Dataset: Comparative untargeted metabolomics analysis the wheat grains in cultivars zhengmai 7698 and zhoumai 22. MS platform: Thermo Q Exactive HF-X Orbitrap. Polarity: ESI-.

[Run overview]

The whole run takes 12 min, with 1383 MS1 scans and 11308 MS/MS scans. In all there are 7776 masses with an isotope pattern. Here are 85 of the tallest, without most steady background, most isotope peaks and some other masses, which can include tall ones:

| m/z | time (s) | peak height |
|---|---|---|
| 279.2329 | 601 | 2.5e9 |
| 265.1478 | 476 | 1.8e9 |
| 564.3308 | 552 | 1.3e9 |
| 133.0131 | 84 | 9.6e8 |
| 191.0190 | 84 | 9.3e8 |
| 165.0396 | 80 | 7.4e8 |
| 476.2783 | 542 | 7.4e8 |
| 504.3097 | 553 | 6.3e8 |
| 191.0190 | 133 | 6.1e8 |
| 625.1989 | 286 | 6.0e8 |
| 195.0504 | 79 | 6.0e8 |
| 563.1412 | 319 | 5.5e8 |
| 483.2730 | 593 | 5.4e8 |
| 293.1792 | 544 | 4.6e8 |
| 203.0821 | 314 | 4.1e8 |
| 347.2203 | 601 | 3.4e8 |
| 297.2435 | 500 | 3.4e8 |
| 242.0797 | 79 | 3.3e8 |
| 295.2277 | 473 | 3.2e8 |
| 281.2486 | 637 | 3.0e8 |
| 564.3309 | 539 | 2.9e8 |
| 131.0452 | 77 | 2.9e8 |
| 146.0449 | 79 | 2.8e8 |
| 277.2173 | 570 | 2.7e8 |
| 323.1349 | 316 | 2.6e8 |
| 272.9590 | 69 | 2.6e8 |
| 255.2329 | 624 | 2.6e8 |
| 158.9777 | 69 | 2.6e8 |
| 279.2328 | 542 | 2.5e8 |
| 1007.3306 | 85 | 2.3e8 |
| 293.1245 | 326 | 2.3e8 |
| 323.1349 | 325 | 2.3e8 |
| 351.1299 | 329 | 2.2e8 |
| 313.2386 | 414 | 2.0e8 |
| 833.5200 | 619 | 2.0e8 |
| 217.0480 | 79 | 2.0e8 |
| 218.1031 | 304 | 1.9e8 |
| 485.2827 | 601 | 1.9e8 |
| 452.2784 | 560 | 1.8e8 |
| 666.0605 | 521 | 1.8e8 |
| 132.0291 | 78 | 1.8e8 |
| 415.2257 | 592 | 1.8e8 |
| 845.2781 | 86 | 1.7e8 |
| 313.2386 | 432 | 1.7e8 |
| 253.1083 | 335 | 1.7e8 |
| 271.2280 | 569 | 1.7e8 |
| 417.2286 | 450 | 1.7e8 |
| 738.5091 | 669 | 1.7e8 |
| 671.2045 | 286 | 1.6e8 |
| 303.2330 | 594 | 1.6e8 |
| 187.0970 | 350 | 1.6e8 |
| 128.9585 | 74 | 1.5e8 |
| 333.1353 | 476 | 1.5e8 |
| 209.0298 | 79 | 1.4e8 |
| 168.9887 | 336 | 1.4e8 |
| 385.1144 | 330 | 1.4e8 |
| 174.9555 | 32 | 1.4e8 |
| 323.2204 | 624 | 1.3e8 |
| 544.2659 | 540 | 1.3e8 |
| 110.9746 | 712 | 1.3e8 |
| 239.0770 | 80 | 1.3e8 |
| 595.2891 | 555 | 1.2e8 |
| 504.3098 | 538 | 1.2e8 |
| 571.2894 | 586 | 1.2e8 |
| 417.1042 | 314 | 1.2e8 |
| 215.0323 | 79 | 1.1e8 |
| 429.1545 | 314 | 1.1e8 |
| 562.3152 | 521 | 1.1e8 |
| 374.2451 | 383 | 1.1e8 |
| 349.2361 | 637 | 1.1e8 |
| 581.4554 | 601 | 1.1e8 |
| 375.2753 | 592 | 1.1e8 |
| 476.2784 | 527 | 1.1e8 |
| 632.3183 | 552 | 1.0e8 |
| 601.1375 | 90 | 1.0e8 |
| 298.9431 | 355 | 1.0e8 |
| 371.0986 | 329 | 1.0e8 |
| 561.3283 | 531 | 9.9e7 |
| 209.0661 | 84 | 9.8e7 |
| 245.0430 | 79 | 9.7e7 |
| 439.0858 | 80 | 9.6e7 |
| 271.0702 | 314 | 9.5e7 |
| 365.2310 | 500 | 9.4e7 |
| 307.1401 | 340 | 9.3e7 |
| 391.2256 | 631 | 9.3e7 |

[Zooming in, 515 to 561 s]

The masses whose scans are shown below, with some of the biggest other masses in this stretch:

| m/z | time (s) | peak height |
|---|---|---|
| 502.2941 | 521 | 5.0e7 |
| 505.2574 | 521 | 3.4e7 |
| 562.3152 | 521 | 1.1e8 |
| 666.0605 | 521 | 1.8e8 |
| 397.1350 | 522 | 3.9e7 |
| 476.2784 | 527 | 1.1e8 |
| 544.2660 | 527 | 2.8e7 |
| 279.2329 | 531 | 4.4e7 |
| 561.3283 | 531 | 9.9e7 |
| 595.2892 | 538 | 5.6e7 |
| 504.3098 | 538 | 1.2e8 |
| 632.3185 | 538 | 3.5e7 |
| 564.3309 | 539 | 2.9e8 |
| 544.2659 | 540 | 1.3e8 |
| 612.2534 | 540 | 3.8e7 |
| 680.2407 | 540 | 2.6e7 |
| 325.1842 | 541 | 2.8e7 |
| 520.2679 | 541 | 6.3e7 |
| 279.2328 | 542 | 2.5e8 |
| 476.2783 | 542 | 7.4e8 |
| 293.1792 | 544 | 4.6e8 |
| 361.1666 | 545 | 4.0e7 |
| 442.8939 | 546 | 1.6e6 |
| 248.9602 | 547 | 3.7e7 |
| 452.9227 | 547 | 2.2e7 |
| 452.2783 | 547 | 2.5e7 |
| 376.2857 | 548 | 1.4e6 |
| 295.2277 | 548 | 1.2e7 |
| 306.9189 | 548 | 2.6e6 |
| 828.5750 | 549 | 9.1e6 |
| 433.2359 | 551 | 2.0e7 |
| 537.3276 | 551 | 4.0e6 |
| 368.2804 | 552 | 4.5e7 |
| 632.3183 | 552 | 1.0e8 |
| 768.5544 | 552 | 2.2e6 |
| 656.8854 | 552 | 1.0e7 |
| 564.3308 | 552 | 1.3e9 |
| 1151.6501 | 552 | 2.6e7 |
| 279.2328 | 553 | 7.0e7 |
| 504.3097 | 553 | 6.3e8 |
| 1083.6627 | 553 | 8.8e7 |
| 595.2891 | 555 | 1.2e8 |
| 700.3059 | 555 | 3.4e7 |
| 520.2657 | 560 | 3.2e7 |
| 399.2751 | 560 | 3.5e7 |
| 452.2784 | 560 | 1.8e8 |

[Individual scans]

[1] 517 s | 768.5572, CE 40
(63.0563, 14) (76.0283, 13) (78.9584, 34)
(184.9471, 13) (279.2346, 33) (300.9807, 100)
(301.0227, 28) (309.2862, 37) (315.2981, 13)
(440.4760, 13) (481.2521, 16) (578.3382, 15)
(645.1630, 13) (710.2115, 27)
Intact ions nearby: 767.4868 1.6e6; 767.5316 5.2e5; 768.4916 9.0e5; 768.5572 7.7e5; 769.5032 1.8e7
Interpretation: Ion formula C43H79NO8P-; adduct and structure open. A better scan would help confirm this. The spectrum may be mixed.

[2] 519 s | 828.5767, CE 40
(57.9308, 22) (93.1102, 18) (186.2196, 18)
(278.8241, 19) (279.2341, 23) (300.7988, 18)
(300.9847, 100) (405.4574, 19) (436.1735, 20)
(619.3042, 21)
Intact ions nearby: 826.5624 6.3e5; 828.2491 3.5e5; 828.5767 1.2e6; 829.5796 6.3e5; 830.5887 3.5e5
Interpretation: Ion formula probably C45H83NO10P-.

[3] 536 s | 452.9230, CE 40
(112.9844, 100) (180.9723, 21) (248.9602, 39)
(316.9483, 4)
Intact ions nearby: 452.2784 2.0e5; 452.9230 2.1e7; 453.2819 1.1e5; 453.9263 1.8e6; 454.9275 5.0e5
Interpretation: Likely inorganic or metal-containing ion.

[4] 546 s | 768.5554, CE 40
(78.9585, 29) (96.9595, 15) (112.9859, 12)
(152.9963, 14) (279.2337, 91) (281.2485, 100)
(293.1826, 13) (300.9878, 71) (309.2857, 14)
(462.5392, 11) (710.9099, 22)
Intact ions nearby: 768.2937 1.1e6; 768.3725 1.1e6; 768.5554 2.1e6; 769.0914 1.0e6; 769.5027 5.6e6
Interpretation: Ion formula C43H79NO8P-; adduct and structure open. The spectrum may be mixed.

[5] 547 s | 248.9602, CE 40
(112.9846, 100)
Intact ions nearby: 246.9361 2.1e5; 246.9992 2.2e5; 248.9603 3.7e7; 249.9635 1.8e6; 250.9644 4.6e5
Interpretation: Likely inorganic or metal-containing ion.

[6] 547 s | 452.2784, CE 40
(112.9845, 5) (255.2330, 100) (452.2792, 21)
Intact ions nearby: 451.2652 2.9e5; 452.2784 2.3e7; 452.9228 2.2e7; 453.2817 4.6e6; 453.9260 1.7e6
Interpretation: Level 3: LPE 16:0 | C21H44NO7P | [M-H]-.

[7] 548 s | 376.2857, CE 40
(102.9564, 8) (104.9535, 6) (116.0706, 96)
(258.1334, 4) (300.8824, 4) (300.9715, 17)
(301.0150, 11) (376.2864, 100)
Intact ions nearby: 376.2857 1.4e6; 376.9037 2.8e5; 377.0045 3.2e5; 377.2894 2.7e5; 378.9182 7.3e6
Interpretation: Tentative formulas, best first: C23H38NO3-, score 0.81. Top candidate: [M-H]- of C23H39NO3.

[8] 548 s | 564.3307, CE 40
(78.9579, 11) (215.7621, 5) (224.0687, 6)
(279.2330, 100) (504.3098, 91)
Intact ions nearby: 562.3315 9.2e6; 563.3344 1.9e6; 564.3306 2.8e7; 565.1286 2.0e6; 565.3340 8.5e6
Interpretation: [M+HCOO]- of LPC 18:2, C26H50NO7P (rule-based lipid annotation).
Annotated peaks:
- 224.0687 C7H15NO5P-
- 78.9579 O3P-

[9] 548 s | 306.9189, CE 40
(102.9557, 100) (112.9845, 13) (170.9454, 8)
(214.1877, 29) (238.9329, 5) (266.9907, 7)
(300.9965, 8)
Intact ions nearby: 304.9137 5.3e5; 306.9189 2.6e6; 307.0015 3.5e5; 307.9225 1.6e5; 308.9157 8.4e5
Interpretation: Reads as salt cluster ion (C4H4O8ClNa4-). A better scan would help confirm this.

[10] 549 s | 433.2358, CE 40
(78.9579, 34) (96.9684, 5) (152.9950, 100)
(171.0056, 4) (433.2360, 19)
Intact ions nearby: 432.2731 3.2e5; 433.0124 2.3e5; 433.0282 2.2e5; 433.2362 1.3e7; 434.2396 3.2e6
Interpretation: C21H38O7P-; most likely C21H39O7P as [M-H]-. No structure assigned. Class: Glycerophospholipids.
Annotated peaks:
- 433.2360 precursor
- 171.0056 C3H8O6P-
- 152.9950 C3H6O5P-
- 96.9684 H2O4P-
- 78.9579 O3P-

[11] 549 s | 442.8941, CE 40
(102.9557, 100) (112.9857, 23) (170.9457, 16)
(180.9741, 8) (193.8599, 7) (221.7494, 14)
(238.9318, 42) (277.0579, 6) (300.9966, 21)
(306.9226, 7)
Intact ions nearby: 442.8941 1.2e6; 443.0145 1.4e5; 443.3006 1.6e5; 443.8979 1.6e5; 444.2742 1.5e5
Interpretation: Likely inorganic or metal-containing ion.

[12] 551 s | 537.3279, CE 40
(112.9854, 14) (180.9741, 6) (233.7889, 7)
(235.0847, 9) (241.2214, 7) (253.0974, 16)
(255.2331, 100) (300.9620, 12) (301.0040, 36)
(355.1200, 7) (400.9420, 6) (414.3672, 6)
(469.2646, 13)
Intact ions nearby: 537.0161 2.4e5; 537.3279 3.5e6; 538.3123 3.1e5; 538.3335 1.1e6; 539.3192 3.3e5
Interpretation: Ion formula probably C26H49O11-. A better scan would help confirm this.

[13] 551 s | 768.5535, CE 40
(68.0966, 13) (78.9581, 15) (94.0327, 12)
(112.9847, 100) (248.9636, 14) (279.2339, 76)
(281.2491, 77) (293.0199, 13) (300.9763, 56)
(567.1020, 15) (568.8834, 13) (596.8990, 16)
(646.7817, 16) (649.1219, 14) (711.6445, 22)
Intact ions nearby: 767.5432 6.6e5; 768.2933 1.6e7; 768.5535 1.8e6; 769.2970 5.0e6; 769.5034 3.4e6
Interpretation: Ion formula probably C43H79NO8P-. The spectrum may be mixed.

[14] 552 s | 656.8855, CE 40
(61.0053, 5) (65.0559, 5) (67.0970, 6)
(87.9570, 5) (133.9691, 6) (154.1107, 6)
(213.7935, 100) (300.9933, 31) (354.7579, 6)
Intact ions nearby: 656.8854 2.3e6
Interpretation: Likely inorganic or metal-containing ion. A better scan would help confirm this.

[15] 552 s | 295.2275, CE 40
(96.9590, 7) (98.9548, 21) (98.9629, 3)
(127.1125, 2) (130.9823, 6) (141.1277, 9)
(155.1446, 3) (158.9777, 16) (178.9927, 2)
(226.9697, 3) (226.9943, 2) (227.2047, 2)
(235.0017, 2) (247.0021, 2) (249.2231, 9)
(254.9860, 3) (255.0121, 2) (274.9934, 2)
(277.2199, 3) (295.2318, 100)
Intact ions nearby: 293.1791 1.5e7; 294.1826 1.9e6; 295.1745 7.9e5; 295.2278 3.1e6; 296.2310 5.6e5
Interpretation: Unknown.

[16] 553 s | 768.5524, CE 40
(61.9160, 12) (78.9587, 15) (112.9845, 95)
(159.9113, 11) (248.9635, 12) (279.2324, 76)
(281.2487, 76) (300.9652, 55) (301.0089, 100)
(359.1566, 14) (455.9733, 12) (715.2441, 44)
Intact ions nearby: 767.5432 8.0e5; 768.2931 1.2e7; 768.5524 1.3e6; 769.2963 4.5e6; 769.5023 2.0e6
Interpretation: Ion formula C43H79NO8P-; adduct and structure open. A better scan would help confirm this. The spectrum may be mixed.

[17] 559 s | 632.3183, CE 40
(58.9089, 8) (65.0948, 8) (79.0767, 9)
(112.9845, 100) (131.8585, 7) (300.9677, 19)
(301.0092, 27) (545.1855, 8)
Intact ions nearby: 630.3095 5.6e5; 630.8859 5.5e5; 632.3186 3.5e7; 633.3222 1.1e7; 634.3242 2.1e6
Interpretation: Appears at about the same time as scan 8, and the two masses fit one molecule, C26H50NO7P, as [M+HCOO]- there and [M+HCOO+HCOONa]- here. The ion is then C28H52NNaO11P-.
Annotated peaks:
- 112.9845 C2H2NaO4-

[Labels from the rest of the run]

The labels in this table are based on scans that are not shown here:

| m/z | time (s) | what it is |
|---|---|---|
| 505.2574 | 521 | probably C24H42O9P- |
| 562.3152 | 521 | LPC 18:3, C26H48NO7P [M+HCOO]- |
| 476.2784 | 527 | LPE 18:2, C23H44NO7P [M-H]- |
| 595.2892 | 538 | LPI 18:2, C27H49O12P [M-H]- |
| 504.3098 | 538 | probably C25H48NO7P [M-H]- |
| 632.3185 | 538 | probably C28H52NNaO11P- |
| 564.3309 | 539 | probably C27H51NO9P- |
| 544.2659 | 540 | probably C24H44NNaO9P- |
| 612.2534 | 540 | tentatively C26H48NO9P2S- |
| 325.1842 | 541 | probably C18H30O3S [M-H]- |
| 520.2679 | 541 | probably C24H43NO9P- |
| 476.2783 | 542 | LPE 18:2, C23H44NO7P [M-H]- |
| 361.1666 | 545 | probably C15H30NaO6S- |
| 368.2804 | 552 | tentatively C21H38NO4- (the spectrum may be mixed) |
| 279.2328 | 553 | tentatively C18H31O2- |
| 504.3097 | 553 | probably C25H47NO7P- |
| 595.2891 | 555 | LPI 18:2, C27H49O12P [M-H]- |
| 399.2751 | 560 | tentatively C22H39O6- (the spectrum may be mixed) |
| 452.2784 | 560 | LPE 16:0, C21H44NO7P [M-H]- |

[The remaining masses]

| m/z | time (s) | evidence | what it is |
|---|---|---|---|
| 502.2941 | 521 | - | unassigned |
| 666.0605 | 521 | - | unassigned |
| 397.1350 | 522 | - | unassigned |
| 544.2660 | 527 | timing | probably [M-H+HCOONa]- of the molecule that gives 476.2784 (LPE 18:2) |
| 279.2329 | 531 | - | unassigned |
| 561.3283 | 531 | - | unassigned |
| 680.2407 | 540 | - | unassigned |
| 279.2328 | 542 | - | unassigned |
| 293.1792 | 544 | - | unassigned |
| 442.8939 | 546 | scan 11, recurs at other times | probably an inorganic or metal-containing ion (perhaps background, or a peak's tail) |
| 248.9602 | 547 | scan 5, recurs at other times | probably an inorganic or metal-containing ion (perhaps background, or a peak's tail) |
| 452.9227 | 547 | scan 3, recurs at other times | probably an inorganic or metal-containing ion (perhaps background, or a peak's tail) |
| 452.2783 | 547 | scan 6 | LPE 16:0, C21H44NO7P [M-H]- |
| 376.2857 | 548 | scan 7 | unassigned |
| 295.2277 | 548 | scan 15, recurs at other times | unassigned (perhaps background, or a peak's tail) |
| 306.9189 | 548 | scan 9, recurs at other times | probably a salt cluster ion (perhaps background, or a peak's tail) |
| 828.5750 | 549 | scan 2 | tentatively C45H83NO10P- |
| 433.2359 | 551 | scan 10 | probably C21H39O7P [M-H]- |
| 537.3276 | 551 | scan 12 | tentatively C26H49O11- |
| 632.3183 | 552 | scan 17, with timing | probably [M+HCOO+HCOONa]- of the molecule that gives 564.3308 (LPC 18:2) |
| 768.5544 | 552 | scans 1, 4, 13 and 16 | probably C43H79NO8P- (the spectrum may be mixed) |
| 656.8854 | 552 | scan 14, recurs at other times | probably an inorganic or metal-containing ion (perhaps background, or a peak's tail) |
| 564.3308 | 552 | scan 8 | LPC 18:2, C26H50NO7P [M+HCOO]- |
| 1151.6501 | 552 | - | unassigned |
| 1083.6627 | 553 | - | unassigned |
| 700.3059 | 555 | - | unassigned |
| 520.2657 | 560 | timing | probably [M-H+HCOONa]- of the molecule that gives 452.2784 (LPE 16:0) |

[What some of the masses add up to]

- At 527 s, 2 masses probably come from one molecule, LPE 18:2 (C23H44NO7P): 476.2784 [M-H]- and 544.2660 [M-H+HCOONa]-.
- At 552 s, 2 masses probably come from one molecule, LPC 18:2 (C26H50NO7P): 564.3308 [M+HCOO]- and 632.3183 [M+HCOO+HCOONa]-.
- At 560 s, 2 masses probably come from one molecule, LPE 16:0 (C21H44NO7P): 452.2784 [M-H]- and 520.2657 [M-H+HCOONa]-.